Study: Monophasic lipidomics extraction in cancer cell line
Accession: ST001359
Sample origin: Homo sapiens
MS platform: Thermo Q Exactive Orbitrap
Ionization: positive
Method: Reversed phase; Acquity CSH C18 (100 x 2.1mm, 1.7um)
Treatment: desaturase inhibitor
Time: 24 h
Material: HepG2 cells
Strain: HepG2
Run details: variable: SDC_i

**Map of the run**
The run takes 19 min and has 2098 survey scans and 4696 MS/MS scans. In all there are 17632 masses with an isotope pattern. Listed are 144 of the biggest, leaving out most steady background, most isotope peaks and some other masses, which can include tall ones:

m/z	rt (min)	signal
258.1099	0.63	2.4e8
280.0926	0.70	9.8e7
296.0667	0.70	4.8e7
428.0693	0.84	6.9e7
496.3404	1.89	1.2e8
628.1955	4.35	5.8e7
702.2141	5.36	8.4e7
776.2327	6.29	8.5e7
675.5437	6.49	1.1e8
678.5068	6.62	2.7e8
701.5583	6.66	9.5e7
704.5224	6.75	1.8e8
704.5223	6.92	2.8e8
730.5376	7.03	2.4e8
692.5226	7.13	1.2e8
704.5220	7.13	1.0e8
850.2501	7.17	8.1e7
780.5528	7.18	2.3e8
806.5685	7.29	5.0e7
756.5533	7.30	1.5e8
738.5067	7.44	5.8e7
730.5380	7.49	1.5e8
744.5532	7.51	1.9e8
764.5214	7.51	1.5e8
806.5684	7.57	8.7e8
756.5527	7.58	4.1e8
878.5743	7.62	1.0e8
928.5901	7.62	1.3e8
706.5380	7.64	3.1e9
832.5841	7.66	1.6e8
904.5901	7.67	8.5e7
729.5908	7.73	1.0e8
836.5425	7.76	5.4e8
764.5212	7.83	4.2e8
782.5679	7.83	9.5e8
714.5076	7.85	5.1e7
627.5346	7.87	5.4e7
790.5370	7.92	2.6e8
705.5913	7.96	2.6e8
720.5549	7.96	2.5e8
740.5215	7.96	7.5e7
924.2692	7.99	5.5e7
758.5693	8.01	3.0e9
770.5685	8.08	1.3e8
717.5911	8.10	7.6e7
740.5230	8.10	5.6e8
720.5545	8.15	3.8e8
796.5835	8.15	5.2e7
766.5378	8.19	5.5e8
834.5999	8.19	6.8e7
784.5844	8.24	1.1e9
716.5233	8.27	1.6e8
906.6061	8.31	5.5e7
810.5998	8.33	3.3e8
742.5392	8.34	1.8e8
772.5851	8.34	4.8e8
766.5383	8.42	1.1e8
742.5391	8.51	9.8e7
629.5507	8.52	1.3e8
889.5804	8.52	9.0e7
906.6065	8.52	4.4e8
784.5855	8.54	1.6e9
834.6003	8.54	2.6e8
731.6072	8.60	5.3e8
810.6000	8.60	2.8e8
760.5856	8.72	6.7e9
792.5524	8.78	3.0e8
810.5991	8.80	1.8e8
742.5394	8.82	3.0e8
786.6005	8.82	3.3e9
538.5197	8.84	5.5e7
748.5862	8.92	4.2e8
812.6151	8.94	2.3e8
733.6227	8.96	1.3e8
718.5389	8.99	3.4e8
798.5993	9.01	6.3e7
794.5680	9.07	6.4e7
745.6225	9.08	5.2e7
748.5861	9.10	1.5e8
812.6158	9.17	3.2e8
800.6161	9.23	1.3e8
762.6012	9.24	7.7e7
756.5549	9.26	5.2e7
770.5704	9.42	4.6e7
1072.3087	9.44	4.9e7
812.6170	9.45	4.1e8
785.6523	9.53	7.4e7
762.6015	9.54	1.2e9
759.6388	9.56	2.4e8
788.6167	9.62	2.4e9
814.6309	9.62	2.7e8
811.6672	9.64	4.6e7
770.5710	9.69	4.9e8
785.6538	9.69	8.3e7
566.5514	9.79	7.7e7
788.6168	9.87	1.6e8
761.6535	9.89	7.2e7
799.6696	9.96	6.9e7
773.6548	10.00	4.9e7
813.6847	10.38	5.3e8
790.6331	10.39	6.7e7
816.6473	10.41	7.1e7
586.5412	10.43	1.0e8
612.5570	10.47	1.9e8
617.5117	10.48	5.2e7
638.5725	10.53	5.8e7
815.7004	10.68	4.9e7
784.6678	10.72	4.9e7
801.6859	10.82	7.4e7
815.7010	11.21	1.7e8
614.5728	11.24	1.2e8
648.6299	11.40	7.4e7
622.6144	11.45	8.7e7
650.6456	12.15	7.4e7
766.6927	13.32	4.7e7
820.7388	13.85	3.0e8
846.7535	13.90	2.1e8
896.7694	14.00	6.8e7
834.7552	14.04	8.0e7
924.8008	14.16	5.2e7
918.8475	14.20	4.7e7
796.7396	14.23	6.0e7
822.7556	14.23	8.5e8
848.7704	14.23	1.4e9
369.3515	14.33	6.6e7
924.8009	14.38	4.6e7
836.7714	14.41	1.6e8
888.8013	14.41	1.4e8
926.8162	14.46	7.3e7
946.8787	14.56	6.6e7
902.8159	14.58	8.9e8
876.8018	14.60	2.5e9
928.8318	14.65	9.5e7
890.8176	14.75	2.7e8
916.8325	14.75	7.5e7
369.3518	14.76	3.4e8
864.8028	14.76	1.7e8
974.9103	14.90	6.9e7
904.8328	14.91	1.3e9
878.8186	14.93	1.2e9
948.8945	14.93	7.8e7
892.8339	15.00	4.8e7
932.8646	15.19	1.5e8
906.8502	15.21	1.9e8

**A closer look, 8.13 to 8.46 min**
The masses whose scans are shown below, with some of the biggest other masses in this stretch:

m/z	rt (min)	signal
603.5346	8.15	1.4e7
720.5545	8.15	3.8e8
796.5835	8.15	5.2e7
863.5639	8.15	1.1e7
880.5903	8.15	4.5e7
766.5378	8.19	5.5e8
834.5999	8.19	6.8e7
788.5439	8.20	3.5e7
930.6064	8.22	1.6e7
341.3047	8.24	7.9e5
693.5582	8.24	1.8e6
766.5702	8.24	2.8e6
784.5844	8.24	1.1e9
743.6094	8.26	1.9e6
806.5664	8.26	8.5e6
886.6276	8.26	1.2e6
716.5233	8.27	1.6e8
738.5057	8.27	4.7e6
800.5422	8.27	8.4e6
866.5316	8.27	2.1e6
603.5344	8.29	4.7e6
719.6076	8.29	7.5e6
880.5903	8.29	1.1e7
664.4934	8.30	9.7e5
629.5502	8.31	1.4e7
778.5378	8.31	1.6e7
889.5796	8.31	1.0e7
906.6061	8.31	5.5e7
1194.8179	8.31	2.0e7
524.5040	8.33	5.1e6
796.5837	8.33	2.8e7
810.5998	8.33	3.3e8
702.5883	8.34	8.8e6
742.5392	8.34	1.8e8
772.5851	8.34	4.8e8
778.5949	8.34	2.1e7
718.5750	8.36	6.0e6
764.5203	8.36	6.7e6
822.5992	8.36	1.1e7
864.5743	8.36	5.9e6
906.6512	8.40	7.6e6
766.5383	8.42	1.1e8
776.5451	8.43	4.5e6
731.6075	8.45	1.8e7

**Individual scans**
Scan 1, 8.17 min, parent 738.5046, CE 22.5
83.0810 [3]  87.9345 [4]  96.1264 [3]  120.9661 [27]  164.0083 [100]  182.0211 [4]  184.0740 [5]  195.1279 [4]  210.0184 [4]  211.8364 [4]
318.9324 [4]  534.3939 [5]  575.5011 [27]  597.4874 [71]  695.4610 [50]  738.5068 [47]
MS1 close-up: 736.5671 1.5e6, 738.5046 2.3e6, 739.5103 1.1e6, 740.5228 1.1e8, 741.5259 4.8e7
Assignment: Likely formula C39H74NO8P ([M+Na]+, ion C39H74NNaO8P+). Class: Glycerophospholipids.
Fragment ions:
- 738.5068 = C39H74NNaO8P+ precursor
- 695.4610 = C37H69NaO8P+
- 534.3939 = C28H57NO6P+
- 164.0083 = C2H8NNaO4P+

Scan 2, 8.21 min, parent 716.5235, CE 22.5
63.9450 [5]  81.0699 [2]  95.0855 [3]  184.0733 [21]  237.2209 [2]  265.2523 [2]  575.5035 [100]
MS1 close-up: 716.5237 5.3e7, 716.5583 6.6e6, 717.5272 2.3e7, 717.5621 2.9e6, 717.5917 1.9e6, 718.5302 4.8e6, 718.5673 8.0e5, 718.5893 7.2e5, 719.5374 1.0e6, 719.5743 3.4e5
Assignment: Elutes with scan 1, and together they fit one molecule, C39H74NO8P, as [M+Na]+ there and [M+H]+ here. The ion is then C39H75NO8P+.
Fragment ions:
- 575.5035 = C37H67O4+
- 184.0733 = C5H15NO4P+

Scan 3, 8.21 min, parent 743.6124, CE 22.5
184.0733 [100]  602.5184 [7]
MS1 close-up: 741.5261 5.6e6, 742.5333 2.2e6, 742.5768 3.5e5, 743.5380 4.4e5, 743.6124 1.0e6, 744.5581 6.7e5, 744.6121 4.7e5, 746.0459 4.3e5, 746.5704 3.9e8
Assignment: Lipid SM 37:2;O2 (C42H83N2O6P, [M+H]+); chains and positions are not fixed.
Fragment ions:
- 184.0733 = C5H15NO4P+

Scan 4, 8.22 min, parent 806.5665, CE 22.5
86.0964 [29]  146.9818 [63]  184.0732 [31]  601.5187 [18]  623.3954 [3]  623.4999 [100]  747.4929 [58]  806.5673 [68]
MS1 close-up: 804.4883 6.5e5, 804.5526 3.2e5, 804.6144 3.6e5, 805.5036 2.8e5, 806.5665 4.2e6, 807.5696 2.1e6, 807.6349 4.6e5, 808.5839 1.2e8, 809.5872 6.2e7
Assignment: Ion formula C44H82NNaO8P+; adduct and structure open. Class: Glycerophospholipids.
Fragment ions:
- 806.5673 = C44H82NNaO8P+ precursor
- 747.4929 = C41H73NaO8P+
- 146.9818 = C2H5NaO4P+
- 86.0964 = C5H12N+

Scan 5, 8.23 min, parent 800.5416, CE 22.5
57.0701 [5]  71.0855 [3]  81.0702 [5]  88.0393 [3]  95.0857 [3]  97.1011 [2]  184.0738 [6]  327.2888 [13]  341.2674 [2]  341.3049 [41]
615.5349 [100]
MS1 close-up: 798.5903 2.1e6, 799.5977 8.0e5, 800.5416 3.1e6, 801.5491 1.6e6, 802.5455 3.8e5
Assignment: Lipid: PS 37:3 (C43H78NO10P, [M+H]+).
Fragment ions:
- 615.5349 = C40H71O4+
- 341.3049 = C21H41O3+
- 327.2888 = C20H39O3+
- 81.0702 = C6H9+
- 57.0701 = C4H9+

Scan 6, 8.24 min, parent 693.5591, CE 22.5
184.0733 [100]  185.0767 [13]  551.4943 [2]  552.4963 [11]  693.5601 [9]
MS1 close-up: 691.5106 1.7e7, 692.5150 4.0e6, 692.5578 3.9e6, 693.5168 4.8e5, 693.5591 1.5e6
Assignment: Likely the lipid PC O-30:0 (C38H78NO7P, [M+H]+). The selected precursor is its M+1 isotope peak.

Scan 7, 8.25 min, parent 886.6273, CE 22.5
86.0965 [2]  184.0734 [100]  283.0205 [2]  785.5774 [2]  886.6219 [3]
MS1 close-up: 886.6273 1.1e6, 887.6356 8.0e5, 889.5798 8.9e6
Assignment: Likely formula C52H88NO8P ([M+H]+, ion C52H89NO8P+). Class: Glycerophospholipids.
Fragment ions:
- 886.6219 = C52H89NO8P+ precursor
- 184.0734 = C5H15NO4P+

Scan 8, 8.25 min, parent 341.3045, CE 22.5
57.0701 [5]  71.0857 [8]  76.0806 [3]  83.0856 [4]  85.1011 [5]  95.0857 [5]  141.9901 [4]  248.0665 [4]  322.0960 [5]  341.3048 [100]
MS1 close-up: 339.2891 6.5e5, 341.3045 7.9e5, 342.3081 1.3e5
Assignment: Ion formula C21H41O3+; adduct and structure open. Possibly formed in the source.
Fragment ions:
- 341.3048 = C21H41O3+ precursor
- 95.0857 = C7H11+
- 85.1011 = C6H13+
- 83.0856 = C6H11+
- 71.0857 = C5H11+
- 57.0701 = C4H9+

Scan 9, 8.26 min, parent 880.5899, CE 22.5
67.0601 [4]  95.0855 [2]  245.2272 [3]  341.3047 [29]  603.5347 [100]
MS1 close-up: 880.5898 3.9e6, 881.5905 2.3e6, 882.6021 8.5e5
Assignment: Fragments are those of a phosphatidylinositol. Mass fits PI 36:2, C45H83O13P, as [M+NH4]+.
Fragment ions:
- 603.5347 = C39H71O4+
- 341.3047 = C21H41O3+

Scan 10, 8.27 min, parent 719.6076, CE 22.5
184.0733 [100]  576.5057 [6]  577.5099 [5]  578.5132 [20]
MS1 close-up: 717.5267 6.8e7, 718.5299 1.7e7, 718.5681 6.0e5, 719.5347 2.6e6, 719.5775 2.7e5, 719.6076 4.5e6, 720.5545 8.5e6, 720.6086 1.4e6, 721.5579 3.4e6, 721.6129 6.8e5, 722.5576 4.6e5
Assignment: Level 3: SM 35:0;O2 | C40H83N2O6P | [M+H]+.
Fragment ions:
- 184.0733 = C5H15NO4P+

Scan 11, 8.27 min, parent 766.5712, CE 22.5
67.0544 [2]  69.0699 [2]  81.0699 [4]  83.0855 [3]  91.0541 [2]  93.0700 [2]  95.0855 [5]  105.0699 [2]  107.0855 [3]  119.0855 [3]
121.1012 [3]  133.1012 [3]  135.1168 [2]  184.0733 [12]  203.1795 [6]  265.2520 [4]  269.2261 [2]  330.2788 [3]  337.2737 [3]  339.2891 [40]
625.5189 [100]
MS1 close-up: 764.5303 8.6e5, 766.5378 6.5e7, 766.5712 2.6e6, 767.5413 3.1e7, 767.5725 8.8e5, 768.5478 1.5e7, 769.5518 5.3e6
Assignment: Ion formula C44H81NO7P+; adduct and structure open. Class: Glycerophospholipids.
Fragment ions:
- 339.2891 = C21H39O3+
- 203.1795 = C15H23+
- 184.0733 = C5H15NO4P+
- 95.0855 = C7H11+

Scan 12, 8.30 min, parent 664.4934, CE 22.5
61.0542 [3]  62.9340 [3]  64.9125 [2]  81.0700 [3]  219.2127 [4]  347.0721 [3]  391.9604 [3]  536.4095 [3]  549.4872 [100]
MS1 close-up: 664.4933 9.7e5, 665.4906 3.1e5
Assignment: Ion formula probably C35H71NO8P+. Class: Glycerophospholipids.

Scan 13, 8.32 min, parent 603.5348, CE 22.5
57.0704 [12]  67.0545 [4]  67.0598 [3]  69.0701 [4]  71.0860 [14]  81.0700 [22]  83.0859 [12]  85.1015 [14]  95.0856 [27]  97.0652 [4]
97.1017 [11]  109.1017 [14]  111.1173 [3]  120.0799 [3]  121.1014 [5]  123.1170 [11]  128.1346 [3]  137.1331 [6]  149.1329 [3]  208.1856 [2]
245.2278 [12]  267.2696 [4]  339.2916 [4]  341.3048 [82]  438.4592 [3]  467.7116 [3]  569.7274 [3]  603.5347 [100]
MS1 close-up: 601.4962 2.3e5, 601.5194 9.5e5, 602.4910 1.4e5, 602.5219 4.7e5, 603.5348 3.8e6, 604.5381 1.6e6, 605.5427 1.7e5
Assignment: Likely formula C39H72O5 ([M+H-H2O]+, ion C39H71O4+). Class: Glycerolipids.
Fragment ions:
- 603.5347 = C39H71O4+ precursor
- 341.3048 = C21H41O3+
- 267.2696 = C18H35O+
- 245.2278 = C18H29+
- 137.1331 = C10H17+
- 123.1170 = C9H15+
- 121.1014 = C9H13+
- 109.1017 = C8H13+
- 97.1017 = C7H13+
- 97.0652 = C6H9O+
- 95.0856 = C7H11+
- 85.1015 = C6H13+
- 83.0859 = C6H11+
- 81.0700 = C6H9+
- 71.0860 = C5H11+
- 69.0701 = C5H9+
- 67.0545 = C5H7+
- 57.0704 = C4H9+

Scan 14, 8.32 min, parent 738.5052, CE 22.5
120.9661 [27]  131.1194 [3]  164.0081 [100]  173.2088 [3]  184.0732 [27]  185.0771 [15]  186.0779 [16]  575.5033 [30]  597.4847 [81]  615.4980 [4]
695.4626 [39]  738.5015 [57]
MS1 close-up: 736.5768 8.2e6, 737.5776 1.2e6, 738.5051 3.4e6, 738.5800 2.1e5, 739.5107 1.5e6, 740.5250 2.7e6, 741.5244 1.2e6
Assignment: Ion formula C39H74NNaO8P+; adduct and structure open. Class: Glycerophospholipids.
Fragment ions:
- 738.5015 = C39H74NNaO8P+ precursor
- 695.4626 = C37H69NaO8P+
- 597.4847 = C37H66NaO4+
- 164.0081 = C2H8NNaO4P+

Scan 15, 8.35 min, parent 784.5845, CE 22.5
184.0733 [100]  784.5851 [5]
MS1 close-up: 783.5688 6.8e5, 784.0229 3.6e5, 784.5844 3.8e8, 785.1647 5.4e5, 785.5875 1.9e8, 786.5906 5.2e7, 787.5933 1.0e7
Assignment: Likely the lipid PC 36:3 (C44H82NO8P, [M+H]+).
Fragment ions:
- 784.5851 = C44H83NO8P+ precursor
- 184.0733 = C5H15NO4P+

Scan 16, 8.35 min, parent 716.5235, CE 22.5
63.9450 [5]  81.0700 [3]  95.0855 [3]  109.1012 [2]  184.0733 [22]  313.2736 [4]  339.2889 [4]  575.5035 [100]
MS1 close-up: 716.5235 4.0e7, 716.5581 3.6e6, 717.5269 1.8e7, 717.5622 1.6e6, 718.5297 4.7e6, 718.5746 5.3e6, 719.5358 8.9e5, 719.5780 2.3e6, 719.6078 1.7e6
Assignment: Appears at about the same time as scan 1, and together they fit one molecule, C39H74NO8P, as [M+Na]+ there and [M+H]+ here. That would make the ion C39H75NO8P+.
Fragment ions:
- 575.5035 = C37H67O4+
- 339.2889 = C21H39O3+
- 184.0733 = C5H15NO4P+

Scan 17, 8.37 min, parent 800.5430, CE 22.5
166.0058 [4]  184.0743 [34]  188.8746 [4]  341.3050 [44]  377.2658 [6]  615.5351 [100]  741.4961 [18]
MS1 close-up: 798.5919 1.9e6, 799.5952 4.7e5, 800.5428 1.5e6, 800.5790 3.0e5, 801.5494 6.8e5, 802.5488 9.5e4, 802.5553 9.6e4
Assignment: Level 3: PS 37:3 | C43H78NO10P | [M+H]+.
Fragment ions:
- 741.4961 = C40H72NO9P+•
- 615.5351 = C40H71O4+
- 341.3050 = C21H41O3+

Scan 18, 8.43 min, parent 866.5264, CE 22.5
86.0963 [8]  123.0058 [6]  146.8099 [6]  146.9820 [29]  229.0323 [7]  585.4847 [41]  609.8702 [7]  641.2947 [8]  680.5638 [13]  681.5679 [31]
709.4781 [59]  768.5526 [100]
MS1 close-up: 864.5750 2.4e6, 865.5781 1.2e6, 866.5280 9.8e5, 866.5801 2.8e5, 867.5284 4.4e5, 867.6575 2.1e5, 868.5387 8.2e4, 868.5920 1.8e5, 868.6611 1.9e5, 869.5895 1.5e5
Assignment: Precursor loses H3PO4 to 768.5526. By mass alone: 86.0963 C5H12N+. No confident formula. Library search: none.

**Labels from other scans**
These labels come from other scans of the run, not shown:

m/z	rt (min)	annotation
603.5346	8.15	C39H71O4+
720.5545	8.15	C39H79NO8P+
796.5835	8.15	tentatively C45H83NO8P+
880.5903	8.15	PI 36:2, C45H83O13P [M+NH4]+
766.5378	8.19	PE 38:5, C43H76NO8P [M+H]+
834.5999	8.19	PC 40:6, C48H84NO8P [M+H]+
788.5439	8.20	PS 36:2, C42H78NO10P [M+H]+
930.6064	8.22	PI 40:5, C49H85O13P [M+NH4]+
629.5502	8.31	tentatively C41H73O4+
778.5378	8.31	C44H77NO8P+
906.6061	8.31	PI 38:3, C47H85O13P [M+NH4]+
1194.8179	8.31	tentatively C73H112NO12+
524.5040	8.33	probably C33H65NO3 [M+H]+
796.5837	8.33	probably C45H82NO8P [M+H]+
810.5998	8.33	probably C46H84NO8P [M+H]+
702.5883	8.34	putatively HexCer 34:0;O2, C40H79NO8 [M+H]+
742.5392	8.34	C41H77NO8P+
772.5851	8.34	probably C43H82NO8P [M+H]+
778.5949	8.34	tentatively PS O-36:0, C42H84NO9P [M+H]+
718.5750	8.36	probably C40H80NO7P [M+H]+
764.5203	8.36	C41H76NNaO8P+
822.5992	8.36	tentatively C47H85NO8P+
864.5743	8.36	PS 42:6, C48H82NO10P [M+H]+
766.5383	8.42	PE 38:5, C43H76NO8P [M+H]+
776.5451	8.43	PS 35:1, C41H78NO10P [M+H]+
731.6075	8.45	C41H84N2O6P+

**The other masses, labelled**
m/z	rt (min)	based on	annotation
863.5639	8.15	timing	probably [M+H]+ of the molecule that gives 880.5903 (PI 36:2)
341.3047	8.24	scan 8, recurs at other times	C21H41O3+ (perhaps background, or a peak's tail)
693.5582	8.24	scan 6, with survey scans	probably an isotope peak of 692.5573
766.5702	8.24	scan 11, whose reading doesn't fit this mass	unknown
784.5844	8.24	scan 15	likely PC 36:3, C44H82NO8P [M+H]+
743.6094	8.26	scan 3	SM 37:2;O2, C42H83N2O6P [M+H]+
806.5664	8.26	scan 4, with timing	probably [M+Na]+ of the molecule that gives 784.5844 (likely PC 36:3)
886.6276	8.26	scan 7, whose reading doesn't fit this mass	unknown
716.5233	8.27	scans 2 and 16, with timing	probably [M+H]+ of the molecule that gives 738.5057 (C39H74NO8P)
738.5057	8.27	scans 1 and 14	probably C39H74NO8P [M+Na]+
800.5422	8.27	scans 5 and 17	PS 37:3, C43H78NO10P [M+H]+
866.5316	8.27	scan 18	unknown
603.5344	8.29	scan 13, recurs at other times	probably C39H72O5 [M+H-H2O]+ (perhaps background, or a peak's tail)
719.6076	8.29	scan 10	SM 35:0;O2, C40H83N2O6P [M+H]+
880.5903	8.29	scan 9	PI 36:2, C45H83O13P [M+NH4]+
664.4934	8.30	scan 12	tentatively C35H71NO8P+
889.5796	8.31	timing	probably [M+H]+ of the molecule that gives 906.6061 (PI 38:3)
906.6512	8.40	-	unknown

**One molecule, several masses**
- At 8.15 min, 2 masses probably come from one molecule, PI 36:2 (C45H83O13P): 880.5903 [M+NH4]+ and 863.5639 [M+H]+.
- At 8.24 min, 2 masses probably come from one molecule, likely PC 36:3 (C44H82NO8P): 784.5844 [M+H]+ and 806.5664 [M+Na]+.
- At 8.27 min, 2 masses probably come from one molecule, C39H74NO8P: 738.5057 [M+Na]+ and 716.5233 [M+H]+.
- At 8.31 min, 2 masses probably come from one molecule, PI 38:3 (C47H85O13P): 906.6061 [M+NH4]+ and 889.5796 [M+H]+.